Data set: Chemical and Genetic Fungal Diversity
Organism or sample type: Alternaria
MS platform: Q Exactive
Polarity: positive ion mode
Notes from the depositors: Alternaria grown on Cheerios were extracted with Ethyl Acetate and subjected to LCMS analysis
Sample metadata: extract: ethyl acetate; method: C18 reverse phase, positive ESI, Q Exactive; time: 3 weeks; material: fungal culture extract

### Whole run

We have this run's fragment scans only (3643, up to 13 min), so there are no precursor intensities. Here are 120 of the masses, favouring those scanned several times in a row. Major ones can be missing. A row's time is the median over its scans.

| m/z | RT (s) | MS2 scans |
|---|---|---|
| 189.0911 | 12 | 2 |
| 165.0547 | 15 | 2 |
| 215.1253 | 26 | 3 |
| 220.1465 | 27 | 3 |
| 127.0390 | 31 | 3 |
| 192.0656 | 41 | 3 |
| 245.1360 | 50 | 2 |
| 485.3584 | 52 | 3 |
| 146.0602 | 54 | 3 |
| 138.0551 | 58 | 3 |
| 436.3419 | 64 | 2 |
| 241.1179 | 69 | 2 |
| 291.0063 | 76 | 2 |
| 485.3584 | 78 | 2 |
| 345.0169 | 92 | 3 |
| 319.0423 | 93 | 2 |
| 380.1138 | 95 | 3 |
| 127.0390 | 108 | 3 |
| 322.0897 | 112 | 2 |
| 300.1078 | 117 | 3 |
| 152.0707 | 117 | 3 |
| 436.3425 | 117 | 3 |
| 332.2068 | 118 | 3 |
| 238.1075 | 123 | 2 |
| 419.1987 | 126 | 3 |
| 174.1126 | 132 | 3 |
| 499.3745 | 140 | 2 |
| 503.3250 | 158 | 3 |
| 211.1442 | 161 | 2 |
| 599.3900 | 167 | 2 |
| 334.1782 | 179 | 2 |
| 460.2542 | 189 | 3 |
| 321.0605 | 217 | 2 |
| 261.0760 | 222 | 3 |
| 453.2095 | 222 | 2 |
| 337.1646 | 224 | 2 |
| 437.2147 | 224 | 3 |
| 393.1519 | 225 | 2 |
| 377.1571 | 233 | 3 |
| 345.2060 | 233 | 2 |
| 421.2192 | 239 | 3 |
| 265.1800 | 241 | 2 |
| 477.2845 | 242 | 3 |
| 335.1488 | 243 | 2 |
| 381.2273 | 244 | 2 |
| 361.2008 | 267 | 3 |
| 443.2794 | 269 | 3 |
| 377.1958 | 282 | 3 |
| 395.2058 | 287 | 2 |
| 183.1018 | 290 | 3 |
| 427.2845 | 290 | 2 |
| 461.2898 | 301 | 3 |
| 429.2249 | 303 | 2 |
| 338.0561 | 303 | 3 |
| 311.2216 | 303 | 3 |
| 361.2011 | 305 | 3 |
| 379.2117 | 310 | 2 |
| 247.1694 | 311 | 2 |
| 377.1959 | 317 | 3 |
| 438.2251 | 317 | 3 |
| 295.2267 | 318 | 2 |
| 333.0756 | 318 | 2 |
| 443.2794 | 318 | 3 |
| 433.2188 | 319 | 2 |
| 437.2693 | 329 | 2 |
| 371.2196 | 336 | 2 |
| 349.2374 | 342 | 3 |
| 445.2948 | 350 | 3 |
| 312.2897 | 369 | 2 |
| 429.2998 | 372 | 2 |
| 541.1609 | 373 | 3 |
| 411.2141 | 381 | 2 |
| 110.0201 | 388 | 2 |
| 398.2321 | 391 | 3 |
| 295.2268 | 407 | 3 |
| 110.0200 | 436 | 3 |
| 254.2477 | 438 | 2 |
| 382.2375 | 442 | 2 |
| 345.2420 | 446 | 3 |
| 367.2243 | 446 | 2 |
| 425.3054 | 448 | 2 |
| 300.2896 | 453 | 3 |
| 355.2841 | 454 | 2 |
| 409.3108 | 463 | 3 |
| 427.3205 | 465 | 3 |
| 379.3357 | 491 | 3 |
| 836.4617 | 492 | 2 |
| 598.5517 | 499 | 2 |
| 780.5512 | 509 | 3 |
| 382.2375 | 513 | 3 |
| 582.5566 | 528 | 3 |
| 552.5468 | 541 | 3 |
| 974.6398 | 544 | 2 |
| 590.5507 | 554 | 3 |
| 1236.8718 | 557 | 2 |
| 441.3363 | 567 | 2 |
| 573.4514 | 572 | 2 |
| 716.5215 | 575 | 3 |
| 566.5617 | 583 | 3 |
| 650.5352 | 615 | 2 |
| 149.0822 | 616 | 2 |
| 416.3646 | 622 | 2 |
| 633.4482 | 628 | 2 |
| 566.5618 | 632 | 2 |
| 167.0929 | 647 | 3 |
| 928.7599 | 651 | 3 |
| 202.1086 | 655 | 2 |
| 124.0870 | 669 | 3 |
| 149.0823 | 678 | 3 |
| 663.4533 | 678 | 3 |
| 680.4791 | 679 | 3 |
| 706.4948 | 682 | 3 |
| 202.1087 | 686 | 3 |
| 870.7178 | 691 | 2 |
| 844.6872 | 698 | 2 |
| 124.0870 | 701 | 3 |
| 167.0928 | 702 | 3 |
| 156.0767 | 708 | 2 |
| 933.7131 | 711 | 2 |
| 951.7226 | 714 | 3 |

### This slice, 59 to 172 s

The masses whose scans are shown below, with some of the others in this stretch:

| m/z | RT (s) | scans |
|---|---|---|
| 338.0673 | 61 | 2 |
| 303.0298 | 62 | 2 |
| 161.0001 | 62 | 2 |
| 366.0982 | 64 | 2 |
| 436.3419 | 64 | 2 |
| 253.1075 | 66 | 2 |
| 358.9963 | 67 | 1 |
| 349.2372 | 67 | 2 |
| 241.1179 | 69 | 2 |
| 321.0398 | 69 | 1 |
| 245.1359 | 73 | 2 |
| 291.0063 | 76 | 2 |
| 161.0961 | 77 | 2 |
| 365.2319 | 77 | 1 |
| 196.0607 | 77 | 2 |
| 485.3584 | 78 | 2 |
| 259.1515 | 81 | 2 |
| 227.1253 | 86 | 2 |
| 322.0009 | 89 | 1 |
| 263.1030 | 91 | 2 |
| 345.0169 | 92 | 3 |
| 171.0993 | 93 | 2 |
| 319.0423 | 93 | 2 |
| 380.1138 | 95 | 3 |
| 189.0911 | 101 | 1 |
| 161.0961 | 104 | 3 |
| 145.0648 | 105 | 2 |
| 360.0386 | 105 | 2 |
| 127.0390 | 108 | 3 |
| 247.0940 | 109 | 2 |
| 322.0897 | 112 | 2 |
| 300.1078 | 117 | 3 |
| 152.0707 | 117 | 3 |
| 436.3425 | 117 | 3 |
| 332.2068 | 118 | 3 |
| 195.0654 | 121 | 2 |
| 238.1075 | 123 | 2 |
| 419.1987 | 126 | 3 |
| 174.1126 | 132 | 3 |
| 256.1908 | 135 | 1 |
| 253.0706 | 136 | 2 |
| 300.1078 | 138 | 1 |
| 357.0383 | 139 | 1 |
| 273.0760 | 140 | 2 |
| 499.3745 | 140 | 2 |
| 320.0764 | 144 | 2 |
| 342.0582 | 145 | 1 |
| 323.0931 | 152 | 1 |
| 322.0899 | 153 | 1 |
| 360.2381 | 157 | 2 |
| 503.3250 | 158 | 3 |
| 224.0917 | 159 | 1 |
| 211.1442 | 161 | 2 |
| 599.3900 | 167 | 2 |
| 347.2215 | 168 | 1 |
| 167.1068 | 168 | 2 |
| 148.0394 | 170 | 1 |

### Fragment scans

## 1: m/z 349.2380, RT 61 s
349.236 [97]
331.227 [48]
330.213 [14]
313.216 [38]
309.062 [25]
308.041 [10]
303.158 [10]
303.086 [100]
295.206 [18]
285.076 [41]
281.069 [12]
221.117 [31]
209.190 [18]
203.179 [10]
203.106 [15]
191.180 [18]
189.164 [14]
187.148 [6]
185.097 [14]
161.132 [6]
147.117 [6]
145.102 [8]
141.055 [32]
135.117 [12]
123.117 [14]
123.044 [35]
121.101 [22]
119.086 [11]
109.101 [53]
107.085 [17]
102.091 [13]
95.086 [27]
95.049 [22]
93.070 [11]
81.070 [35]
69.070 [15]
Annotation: Ion formula C21H33O4+; adduct and structure open. Estimated probability 1.00. Class: Prenol lipids.
Peak formulas, by exact mass: 349.236: C21H33O4+ precursor | 331.227: C21H31O3+ (loss of H2O) | 313.216: C21H29O2+ (loss of 2 H2O) | 295.206: C21H27O+ (loss of 3 H2O) | 221.117: C13H17O3+ (loss of C8H16O) | 209.190: C14H25O+ (loss of C7H8O3) | 203.179: C15H23+ (loss of C6H10O4) | 203.106: C13H15O2+ (loss of C8H18O2) | 191.180: C14H23+ (loss of C7H10O4) | 189.164: C14H21+ (loss of C7H12O4) | 187.148: C14H19+ (loss of C7H14O4) | 185.097: C13H13O+ | 161.132: C12H17+ (loss of C9H16O4) | 147.117: C11H15+ | 145.102: C11H13+ | 141.055: C7H9O3+ | 135.117: C10H15+ | 123.117: C9H15+ | 123.044: C7H7O2+ | 119.086: C9H11+ | 109.101: C8H13+ | 107.085: C8H11+ | 95.086: C7H11+ | 95.049: C6H7O+ | 93.070: C7H9+ | 81.070: C6H9+ | 69.070: C5H9+

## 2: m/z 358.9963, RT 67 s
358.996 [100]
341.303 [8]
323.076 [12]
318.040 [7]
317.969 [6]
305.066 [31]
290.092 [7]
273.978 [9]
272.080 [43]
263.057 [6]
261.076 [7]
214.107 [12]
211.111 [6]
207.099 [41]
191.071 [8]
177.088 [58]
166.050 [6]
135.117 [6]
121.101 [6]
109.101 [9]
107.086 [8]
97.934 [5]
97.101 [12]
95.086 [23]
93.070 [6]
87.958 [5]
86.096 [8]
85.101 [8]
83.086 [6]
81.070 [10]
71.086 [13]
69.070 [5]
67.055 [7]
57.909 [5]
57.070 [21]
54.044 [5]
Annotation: Ion formula probably C12H14Cl2KN2O4+. This ion alone may not settle the call.

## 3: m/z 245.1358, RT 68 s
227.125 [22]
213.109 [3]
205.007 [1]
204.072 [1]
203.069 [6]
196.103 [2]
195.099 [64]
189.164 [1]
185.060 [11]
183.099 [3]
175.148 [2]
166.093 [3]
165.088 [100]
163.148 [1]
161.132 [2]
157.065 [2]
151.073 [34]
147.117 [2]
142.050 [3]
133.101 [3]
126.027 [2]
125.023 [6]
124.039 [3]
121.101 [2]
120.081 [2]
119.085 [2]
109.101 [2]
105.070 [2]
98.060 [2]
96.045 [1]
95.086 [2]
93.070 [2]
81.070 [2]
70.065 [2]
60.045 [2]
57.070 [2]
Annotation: Ion formula probably C8H17N6O3+. Estimated probability 0.70.
Peak formulas, by exact mass: 227.125: C8H15N6O2+ (loss of H2O) | 195.099: C7H11N6O+ | 165.088: C6H9N6+

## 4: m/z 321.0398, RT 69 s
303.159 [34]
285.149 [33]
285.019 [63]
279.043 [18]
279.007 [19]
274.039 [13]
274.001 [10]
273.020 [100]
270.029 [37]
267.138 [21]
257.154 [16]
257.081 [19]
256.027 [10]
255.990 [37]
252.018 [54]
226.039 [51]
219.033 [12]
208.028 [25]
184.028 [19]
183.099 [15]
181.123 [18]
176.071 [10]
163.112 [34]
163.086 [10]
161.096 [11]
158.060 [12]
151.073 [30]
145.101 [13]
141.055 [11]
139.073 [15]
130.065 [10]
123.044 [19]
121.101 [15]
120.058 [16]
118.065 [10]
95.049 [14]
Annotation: [M+H]+ of C12H14Cl2N2O4; a weak lead is NC(=O)c1ccc(C(O)C(CO)NC(=O)C(Cl)Cl)cc1 or something close to it. Estimated probability 0.50.
Peak formulas, by exact mass: 285.019: C12H11Cl2N2O2+ (loss of 2 H2O) | 279.007: C10H11Cl2NO4+• | 273.020: C11H11Cl2N2O2+ (loss of CH4O2) | 252.018: C9H12Cl2NO3+ (loss of C3H3NO) | 226.039: C11H11ClO3+• | 219.033: C11H8ClN2O+ | 208.028: C11H9ClO2+• | 184.028: C6H12Cl2NO+ (loss of C6H3NO3) | 176.071: C10H10NO2+ (loss of C2H5Cl2NO2) | 163.112: C11H15O+ (loss of CCl2N2O3) | 163.086: C9H11N2O+ (loss of C3H4Cl2O3) | 161.096: C11H13O+ (loss of CH2Cl2N2O3) | 158.060: C10H8NO+ | 145.101: C11H13+ (loss of CH2Cl2N2O4) | 141.055: C7H9O3+ (loss of C5H6Cl2N2O) | 130.065: C9H8N+ (loss of C3H7Cl2NO4) | 123.044: C7H7O2+ (loss of C5H8Cl2N2O2) | 120.058: C5H11ClN+ | 118.065: C8H8N+ | 95.049: C6H7O+
Chance of each structure for C12H14Cl2N2O4 [M+H]+: 0.41 NC(=O)c1ccc(C(O)C(CO)NC(=O)C(Cl)Cl)cc1 | 0.59 not listed

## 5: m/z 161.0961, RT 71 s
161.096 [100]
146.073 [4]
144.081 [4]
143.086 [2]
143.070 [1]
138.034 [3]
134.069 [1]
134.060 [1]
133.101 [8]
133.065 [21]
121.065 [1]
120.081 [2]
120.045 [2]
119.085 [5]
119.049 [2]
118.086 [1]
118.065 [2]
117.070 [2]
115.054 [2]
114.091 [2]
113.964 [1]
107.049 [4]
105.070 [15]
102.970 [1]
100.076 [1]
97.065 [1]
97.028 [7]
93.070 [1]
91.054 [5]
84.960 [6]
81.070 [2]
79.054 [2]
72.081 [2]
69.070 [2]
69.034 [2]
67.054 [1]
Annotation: Ion formula C11H13O+; adduct and structure open. Estimated probability 0.99.
Peak formulas, by exact mass: 161.096: C11H13O+ precursor | 146.073: C10H10O+• | 143.086: C11H11+ (loss of H2O) | 133.101: C10H13+ (loss of CO) | 133.065: C9H9O+ (loss of C2H4) | 121.065: C8H9O+ (loss of C3H4) | 119.085: C9H11+ (loss of C2H2O) | 119.049: C8H7O+ (loss of C3H6) | 117.070: C9H9+ (loss of C2H4O) | 115.054: C9H7+ (loss of C2H6O) | 107.049: C7H7O+ (loss of C4H6) | 105.070: C8H9+ (loss of C3H4O) | 97.065: C6H9O+ (loss of C5H4) | 93.070: C7H9+ (loss of C4H4O) | 91.054: C7H7+ (loss of C4H6O) | 81.070: C6H9+ (loss of C5H4O) | 79.054: C6H7+ (loss of C5H6O) | 69.070: C5H9+ (loss of C6H4O) | 69.034: C4H5O+ (loss of C7H8) | 67.054: C5H7+ (loss of C6H6O)

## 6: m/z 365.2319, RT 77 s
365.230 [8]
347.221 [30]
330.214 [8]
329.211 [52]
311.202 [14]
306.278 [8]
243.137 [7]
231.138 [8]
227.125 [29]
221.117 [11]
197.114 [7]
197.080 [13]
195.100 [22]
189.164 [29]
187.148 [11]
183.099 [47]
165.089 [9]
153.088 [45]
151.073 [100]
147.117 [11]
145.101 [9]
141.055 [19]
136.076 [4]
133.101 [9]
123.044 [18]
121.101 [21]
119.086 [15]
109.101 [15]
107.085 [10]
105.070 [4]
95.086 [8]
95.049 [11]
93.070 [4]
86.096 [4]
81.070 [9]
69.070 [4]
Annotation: Likely formula C21H32O5 ([M+H]+, ion C21H33O5+). Estimated probability 0.95.
Peak formulas, by exact mass: 365.230: C21H33O5+ precursor | 347.221: C21H31O4+ (loss of H2O) | 329.211: C21H29O3+ (loss of 2 H2O) | 311.202: C21H27O2+ (loss of 3 H2O) | 231.138: C15H19O2+ (loss of C6H14O3) | 221.117: C13H17O3+ (loss of C8H16O2) | 197.080: C10H13O4+ (loss of C11H20O) | 189.164: C14H21+ (loss of C7H12O5) | 187.148: C14H19+ (loss of C7H14O5) | 147.117: C11H15+ | 145.101: C11H13+ | 141.055: C7H9O3+ | 133.101: C10H13+ | 123.044: C7H7O2+ | 119.086: C9H11+ | 109.101: C8H13+ | 107.085: C8H11+ | 105.070: C8H9+ | 95.086: C7H11+ | 95.049: C6H7O+ | 81.070: C6H9+

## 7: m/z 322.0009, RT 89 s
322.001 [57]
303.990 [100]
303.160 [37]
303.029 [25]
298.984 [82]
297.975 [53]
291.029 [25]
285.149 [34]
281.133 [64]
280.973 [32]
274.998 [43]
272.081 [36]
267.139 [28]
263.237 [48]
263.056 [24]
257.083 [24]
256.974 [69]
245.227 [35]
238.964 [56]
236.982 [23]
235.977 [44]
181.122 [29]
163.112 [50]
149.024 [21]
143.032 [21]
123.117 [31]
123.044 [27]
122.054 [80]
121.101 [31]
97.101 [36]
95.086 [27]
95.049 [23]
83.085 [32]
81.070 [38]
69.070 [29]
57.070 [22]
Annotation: Ion formula probably C13H11Cl2NNaO3+. This ion alone may not settle the call.

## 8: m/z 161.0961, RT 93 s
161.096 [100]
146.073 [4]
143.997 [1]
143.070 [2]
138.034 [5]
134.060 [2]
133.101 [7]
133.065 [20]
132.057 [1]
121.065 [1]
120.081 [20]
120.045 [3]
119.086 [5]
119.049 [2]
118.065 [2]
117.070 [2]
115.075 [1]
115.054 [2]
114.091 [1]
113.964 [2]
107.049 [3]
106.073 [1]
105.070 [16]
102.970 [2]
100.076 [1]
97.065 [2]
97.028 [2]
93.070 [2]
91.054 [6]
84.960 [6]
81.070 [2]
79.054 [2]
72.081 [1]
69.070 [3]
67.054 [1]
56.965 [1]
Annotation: Mass differences fit CO to 133.101, C2H4 to 133.065, C2H2O to 119.086. Fragments with one fitting formula: 133.101 C10H13+, 121.065 C8H9O+, 120.081 C8H10N+, 119.086 C9H11+, 118.065 C8H8N+, 117.070 C9H9+, 115.054 C9H7+, 107.049 C7H7O+, 105.070 C8H9+, 93.070 C7H9+, 91.054 C7H7+, 81.070 C6H9+, 79.054 C6H7+, 69.070 C5H9+, 67.054 C5H7+. Possible markers: 120.081 (phenylalanine immonium), 91.054 (benzyl or tropylium). No confident formula. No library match.

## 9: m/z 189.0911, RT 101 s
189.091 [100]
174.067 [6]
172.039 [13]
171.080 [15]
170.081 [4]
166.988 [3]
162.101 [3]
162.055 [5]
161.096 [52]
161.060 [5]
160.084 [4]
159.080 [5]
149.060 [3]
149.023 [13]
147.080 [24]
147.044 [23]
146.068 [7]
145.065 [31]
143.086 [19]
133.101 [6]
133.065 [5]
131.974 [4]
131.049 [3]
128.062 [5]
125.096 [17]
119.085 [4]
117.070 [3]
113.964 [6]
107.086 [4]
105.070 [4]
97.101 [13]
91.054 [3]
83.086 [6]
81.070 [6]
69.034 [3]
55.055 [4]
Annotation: Ion formula C12H13O2+; adduct and structure open. Estimated probability 1.00.
Peak formulas, by exact mass: 189.091: C12H13O2+ precursor | 174.067: C11H10O2+• | 171.080: C12H11O+ (loss of H2O) | 161.096: C11H13O+ (loss of CO) | 161.060: C10H9O2+ (loss of C2H4) | 159.080: C11H11O+ (loss of CH2O) | 149.060: C9H9O2+ (loss of C3H4) | 147.080: C10H11O+ (loss of C2H2O) | 147.044: C9H7O2+ (loss of C3H6) | 145.065: C10H9O+ (loss of C2H4O) | 143.086: C11H11+ (loss of CH2O2) | 133.101: C10H13+ (loss of C2O2) | 133.065: C9H9O+ (loss of C3H4O) | 131.049: C9H7O+ (loss of C3H6O) | 128.062: C10H8+• | 119.085: C9H11+ (loss of C3H2O2) | 117.070: C9H9+ (loss of C3H4O2) | 107.086: C8H11+ (loss of C4H2O2) | 105.070: C8H9+ (loss of C4H4O2) | 91.054: C7H7+ (loss of C5H6O2) | 81.070: C6H9+ (loss of C6H4O2) | 69.034: C4H5O+ (loss of C8H8O) | 55.055: C4H7+ (loss of C8H6O2)

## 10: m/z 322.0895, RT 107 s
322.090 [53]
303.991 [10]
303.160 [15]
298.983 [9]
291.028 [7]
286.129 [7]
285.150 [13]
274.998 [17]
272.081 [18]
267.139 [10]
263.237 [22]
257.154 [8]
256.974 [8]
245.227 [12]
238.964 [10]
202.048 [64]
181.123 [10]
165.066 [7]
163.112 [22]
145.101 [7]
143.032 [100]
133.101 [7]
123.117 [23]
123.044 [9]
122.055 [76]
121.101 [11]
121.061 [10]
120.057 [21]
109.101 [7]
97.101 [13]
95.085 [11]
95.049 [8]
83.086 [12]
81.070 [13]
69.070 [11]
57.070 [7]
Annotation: Likely formula C13H17NO7 ([M+Na]+, ion C13H17NNaO7+). Estimated probability 0.93.
Peak formulas, by exact mass: 322.090: C13H17NNaO7+ precursor | 202.048: C9H9NNaO3+ (loss of C4H8O4) | 181.123: C11H17O2+ (loss of C2NNaO5) | 163.112: C11H15O+ (loss of C2H2NNaO6) | 145.101: C11H13+ (loss of C2H4NNaO7) | 143.032: C4H8NaO4+ (loss of C9H9NO3) | 133.101: C10H13+ (loss of C3H4NNaO7) | 123.117: C9H15+ (loss of C4H2NNaO7) | 123.044: C7H7O2+ (loss of C6H10NNaO5) | 120.057: C8H8O+• | 109.101: C8H13+ | 97.101: C7H13+ | 95.085: C7H11+ | 95.049: C6H7O+ | 83.086: C6H11+ | 81.070: C6H9+ | 69.070: C5H9+ | 57.070: C4H9+
Chance of each structure for C13H17NO7 [M+Na]+: 0.11 O=CC(Nc1ccc(C(=O)O)cc1)C(O)C(O)C(O)CO (in silico) | 0.04 Nc1ccc(C(=O)OC(C=O)C(O)C(O)C(O)CO)cc1 | 0.03 O=C(O)c1ccccc1NC1OC(CO)C(O)C(O)C1O | 0.82 not listed

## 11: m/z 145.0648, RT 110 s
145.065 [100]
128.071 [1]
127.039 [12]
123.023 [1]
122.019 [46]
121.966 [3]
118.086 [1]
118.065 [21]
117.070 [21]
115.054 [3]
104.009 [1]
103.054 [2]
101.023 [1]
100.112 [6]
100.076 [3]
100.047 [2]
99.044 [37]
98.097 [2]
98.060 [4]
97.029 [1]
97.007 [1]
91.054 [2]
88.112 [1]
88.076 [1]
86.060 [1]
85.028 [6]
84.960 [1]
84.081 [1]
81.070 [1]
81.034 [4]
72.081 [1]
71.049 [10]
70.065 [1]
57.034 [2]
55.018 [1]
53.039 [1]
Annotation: Likely formula C10H8O ([M+H]+, ion C10H9O+).

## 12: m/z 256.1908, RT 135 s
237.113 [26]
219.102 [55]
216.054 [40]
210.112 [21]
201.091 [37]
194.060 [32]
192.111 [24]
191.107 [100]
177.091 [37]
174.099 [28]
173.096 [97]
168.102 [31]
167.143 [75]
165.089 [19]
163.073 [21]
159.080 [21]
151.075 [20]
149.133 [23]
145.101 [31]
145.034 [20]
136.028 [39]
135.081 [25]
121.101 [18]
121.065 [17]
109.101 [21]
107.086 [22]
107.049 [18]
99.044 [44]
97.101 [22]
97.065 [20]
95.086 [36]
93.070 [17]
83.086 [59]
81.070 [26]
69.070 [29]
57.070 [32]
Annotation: Ion formula probably C14H26NO3+.

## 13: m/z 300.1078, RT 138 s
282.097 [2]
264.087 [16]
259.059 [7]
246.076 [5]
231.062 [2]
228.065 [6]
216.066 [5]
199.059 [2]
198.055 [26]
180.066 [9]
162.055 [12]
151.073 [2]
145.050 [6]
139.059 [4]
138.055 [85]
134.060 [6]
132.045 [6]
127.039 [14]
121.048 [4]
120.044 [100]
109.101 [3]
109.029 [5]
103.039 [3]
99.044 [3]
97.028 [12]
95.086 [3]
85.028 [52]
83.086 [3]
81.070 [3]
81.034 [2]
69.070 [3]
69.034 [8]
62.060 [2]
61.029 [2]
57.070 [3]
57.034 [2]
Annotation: Likely formula C13H17NO7 ([M+H]+, ion C13H18NO7+). Estimated probability 1.00.
Peak formulas, by exact mass: 264.087: C13H14NO5+ (loss of 2 H2O) | 246.076: C13H12NO4+ (loss of 3 H2O) | 228.065: C13H10NO3+ | 216.066: C12H10NO3+ | 198.055: C12H8NO2+ | 180.066: C9H10NO3+ (loss of C4H8O4) | 162.055: C9H8NO2+ (loss of C4H10O5) | 145.050: C6H9O4+ (loss of C7H9NO3) | 138.055: C7H8NO2+ (loss of C6H10O5) | 134.060: C8H8NO+ (loss of C5H10O6) | 132.045: C8H6NO+ (loss of C5H12O6) | 127.039: C6H7O3+ (loss of C7H11NO4) | 120.044: C7H6NO+ (loss of C6H12O6) | 109.029: C6H5O2+ (loss of C7H13NO5) | 97.028: C5H5O2+ | 85.028: C4H5O2+ | 69.034: C4H5O+
Chance of each structure for C13H17NO7 [M+H]+: 0.36 O=C(O)c1ccccc1NC1OC(CO)C(O)C(O)C1O | 0.05 anthraniloyl-O-glucose, Nc1ccccc1C(=O)OC1OC(CO)C(O)C(O)C1O | 0.59 not listed

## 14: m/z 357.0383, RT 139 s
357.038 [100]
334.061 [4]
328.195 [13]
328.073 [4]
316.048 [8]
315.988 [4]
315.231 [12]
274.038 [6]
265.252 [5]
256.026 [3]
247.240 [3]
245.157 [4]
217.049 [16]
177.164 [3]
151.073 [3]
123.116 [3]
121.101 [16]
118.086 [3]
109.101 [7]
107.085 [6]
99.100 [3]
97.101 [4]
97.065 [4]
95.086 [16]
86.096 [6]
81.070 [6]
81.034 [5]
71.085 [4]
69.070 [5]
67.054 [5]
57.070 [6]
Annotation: Fragments with one fitting formula: 123.116 C9H15+, 118.086 C5H12NO2+, 109.101 C8H13+, 107.085 C8H11+, 97.101 C7H13+, 97.065 C6H9O+, 95.086 C7H11+, 86.096 C5H12N+, 81.070 C6H9+, 81.034 C5H5O+, 71.085 C5H11+, 69.070 C5H9+, 67.054 C5H7+, 57.070 C4H9+. Possible markers: 86.096 (leucine or isoleucine immonium). No confident formula. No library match.

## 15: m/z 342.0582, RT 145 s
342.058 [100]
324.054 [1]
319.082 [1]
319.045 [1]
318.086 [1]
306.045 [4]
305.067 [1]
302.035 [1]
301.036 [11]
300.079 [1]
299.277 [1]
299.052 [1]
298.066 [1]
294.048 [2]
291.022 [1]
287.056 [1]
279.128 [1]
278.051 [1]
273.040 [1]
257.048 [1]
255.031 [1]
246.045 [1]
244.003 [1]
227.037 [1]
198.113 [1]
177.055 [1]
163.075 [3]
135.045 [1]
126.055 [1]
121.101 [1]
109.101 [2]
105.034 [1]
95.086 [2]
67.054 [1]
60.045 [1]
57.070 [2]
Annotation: Ion formula C15H13NNaO7+; adduct and structure open. This ion alone may not settle the call.

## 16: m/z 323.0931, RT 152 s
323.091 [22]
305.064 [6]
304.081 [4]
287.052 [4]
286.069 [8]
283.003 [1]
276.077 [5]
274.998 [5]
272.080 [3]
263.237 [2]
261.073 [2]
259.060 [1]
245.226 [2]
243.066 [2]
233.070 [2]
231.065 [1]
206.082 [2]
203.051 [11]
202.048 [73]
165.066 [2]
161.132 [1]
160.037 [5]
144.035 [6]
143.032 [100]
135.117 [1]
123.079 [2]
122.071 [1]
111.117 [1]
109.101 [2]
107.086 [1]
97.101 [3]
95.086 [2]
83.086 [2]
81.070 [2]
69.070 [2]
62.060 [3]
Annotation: Likely formula C13H17NO7 ([M+Na]+, ion C13H17NNaO7+). The selected precursor is its M+1 isotope peak. Estimated probability 0.93.

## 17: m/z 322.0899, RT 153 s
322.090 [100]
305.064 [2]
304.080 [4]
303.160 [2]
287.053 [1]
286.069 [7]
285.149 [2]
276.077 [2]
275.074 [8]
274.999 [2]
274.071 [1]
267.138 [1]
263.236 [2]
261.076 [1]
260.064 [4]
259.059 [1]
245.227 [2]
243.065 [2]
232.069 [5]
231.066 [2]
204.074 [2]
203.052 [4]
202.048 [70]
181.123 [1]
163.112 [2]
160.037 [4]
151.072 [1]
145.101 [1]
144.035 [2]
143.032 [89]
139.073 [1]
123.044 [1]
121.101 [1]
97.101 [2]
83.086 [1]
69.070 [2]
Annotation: Likely formula C13H17NO7 ([M+Na]+, ion C13H17NNaO7+). Estimated probability 0.96.
Peak formulas, by exact mass: 322.090: C13H17NNaO7+ precursor | 304.080: C13H15NNaO6+ (loss of H2O) | 202.048: C9H9NNaO3+ (loss of C4H8O4) | 160.037: C7H7NNaO2+ (loss of C6H10O5) | 143.032: C4H8NaO4+ (loss of C9H9NO3)
Chance of each structure for C13H17NO7 [M+Na]+: 0.11 O=CC(Nc1ccc(C(=O)O)cc1)C(O)C(O)C(O)CO (in silico) | 0.05 O=C(O)c1ccccc1NC1OC(CO)C(O)C(O)C1O | 0.04 N-(4-carboxyphenyl)hexopyranosylamine, O=C(O)c1ccc(NC2OC(CO)C(O)C(O)C2O)cc1 | 0.80 not listed

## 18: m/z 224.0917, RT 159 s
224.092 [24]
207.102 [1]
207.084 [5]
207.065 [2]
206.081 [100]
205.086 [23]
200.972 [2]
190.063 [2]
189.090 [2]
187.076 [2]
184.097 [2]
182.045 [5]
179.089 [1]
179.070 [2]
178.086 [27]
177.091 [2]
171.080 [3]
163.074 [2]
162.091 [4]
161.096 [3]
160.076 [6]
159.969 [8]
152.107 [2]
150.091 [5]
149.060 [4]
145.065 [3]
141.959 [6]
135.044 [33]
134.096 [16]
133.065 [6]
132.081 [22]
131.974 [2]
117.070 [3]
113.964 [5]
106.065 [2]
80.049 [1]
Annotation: Likely formula C11H13NO4 ([M+H]+, ion C11H14NO4+). Estimated probability 0.85.
Peak formulas, by exact mass: 224.092: C11H14NO4+ precursor | 206.081: C11H12NO3+ (loss of H2O) | 182.045: C8H8NO4+ (loss of C3H6) | 178.086: C10H12NO2+ (loss of CH2O2) | 160.076: C10H10NO+ (loss of CH2O2 + H2O) | 150.091: C9H12NO+ (loss of C2H2O3) | 135.044: C8H7O2+ (loss of C3H7NO2) | 134.096: C9H12N+ (loss of C2H2O4) | 133.065: C9H9O+ (loss of C2H5NO3) | 132.081: C9H10N+ (loss of C2H4O4)

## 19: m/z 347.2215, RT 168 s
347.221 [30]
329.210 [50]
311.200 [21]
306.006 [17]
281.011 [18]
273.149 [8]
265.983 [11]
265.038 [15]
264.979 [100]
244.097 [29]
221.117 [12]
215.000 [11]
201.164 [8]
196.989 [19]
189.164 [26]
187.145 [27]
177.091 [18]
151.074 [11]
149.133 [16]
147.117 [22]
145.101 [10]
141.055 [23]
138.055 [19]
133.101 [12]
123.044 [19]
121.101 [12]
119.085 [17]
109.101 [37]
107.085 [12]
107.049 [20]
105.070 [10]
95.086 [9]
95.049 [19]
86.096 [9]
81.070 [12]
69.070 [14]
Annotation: Ion formula C21H31O4+; adduct and structure open. Estimated probability 0.99.
Peak formulas, by exact mass: 347.221: C21H31O4+ precursor | 329.210: C21H29O3+ (loss of H2O) | 311.200: C21H27O2+ (loss of 2 H2O) | 273.149: C17H21O3+ (loss of C4H10O) | 221.117: C13H17O3+ (loss of C8H14O) | 201.164: C15H21+ (loss of C6H10O4) | 189.164: C14H21+ (loss of C7H10O4) | 177.091: C11H13O2+ (loss of C10H18O2) | 149.133: C11H17+ (loss of C10H14O4) | 147.117: C11H15+ | 145.101: C11H13+ | 141.055: C7H9O3+ | 133.101: C10H13+ | 123.044: C7H7O2+ | 119.085: C9H11+ | 109.101: C8H13+ | 107.085: C8H11+ | 107.049: C7H7O+ | 105.070: C8H9+ | 95.086: C7H11+ | 95.049: C6H7O+ | 81.070: C6H9+ | 69.070: C5H9+
Chance of each structure for C21H32O5 [M+H-H2O]+: 0.26 Tetrahydrocortisone, CC12CCC(O)CC1CCC1C2C(=O)CC2(C)C1CCC2(O)C(=O)CO | 0.74 not listed

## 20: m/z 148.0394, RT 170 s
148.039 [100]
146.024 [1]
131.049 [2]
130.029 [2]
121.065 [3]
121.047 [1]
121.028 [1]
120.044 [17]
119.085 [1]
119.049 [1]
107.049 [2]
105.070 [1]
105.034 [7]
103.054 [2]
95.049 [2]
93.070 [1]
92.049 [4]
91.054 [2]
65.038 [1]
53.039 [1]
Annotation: Ion formula C8H6NO2+; adduct and structure open. Estimated probability 1.00.
Peak formulas, by exact mass: 148.039: C8H6NO2+ precursor | 121.028: C7H5O2+ (loss of HCN) | 120.044: C7H6NO+ (loss of CO) | 105.034: C7H5O+ (loss of HNCO) | 92.049: C6H6N+ (loss of C2O2)
Chance of each structure for C8H5NO2 [M+H]+: 0.22 Isatin, O=C1C(O)=Nc2ccccc21 | 0.09 Phthalimide, O=C1N=C(O)c2ccccc21 | 0.69 not listed

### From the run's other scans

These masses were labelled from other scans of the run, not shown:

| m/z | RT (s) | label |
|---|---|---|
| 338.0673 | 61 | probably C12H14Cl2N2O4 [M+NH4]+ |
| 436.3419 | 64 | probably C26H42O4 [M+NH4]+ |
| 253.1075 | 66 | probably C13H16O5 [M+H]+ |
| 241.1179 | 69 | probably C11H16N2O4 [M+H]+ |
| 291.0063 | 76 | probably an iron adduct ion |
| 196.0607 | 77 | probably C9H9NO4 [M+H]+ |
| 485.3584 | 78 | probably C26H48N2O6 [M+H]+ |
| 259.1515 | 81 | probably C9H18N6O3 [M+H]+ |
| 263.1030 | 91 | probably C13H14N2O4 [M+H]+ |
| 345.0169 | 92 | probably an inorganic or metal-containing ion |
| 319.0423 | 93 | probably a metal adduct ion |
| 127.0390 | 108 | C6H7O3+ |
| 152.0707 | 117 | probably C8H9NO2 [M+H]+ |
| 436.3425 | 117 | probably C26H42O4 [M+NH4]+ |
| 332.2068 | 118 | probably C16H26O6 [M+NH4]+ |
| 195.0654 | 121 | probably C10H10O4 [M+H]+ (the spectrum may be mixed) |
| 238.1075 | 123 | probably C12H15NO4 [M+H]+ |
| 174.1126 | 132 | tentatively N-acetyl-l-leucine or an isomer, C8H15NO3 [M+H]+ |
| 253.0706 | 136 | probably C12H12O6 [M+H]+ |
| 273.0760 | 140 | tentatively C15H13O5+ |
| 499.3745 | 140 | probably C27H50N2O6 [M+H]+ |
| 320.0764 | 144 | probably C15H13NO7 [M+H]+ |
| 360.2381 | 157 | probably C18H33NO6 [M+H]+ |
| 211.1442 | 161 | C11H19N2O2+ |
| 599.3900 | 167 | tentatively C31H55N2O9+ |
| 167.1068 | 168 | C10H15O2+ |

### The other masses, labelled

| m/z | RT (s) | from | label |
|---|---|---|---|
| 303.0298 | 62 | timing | probably [M+H-H2O]+ of the molecule that gives 338.0673 (C12H14Cl2N2O4) |
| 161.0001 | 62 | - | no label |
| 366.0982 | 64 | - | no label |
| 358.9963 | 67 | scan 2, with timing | probably [M+K]+ of the molecule that gives 321.0398 (tentatively NC(=O)c1ccc(C(O)C(CO)NC(=O)C(Cl)Cl)cc1 or an isomer) |
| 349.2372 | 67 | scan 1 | C21H33O4+ |
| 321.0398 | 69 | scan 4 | tentatively NC(=O)c1ccc(C(O)C(CO)NC(=O)C(Cl)Cl)cc1 or an isomer, C12H14Cl2N2O4 [M+H]+ |
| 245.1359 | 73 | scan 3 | tentatively C8H17N6O3+ |
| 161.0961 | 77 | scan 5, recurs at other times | C11H13O+ (perhaps background, or a peak's tail) |
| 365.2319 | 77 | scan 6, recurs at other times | probably C21H32O5 [M+H]+ (perhaps background, or a peak's tail) |
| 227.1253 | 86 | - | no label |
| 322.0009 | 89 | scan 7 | tentatively C13H11Cl2NNaO3+ |
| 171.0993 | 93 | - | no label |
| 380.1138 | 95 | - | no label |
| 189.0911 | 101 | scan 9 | C12H13O2+ |
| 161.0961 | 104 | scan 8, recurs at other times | no label (perhaps background, or a peak's tail) |
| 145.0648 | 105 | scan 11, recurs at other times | probably C10H8O [M+H]+ (perhaps background, or a peak's tail) |
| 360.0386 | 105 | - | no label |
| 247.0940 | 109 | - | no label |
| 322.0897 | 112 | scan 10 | probably C13H17NO7 [M+Na]+ |
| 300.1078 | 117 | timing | probably [M+H]+ of the molecule that gives 322.0897 (C13H17NO7) |
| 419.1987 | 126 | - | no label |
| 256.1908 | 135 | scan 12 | tentatively C14H26NO3+ |
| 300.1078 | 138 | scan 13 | probably C13H17NO7 [M+H]+ |
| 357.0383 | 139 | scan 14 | no label |
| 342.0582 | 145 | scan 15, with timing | probably [M+Na]+ of the molecule that gives 320.0764 (C15H13NO7) |
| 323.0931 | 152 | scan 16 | perhaps an isotope peak of C13H17NNaO7+ |
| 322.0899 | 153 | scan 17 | probably C13H17NO7 [M+Na]+ |
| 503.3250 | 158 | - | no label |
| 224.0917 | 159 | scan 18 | probably C11H13NO4 [M+H]+ |
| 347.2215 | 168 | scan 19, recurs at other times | C21H31O4+ (perhaps background, or a peak's tail) |
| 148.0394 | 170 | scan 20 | C8H6NO2+ |

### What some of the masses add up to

- At 61 s, 2 masses probably come from one molecule, C12H14Cl2N2O4: 338.0673 [M+NH4]+ and 303.0298 [M+H-H2O]+.
- At 69 s, 2 masses probably come from one molecule, tentatively NC(=O)c1ccc(C(O)C(CO)NC(=O)C(Cl)Cl)cc1 or an isomer (C12H14Cl2N2O4): 321.0398 [M+H]+ and 358.9963 [M+K]+.
- At 112 s, 2 masses probably come from one molecule, C13H17NO7: 322.0897 [M+Na]+ and 300.1078 [M+H]+.
- At 144 s, 2 masses probably come from one molecule, C15H13NO7: 320.0764 [M+H]+ and 342.0582 [M+Na]+.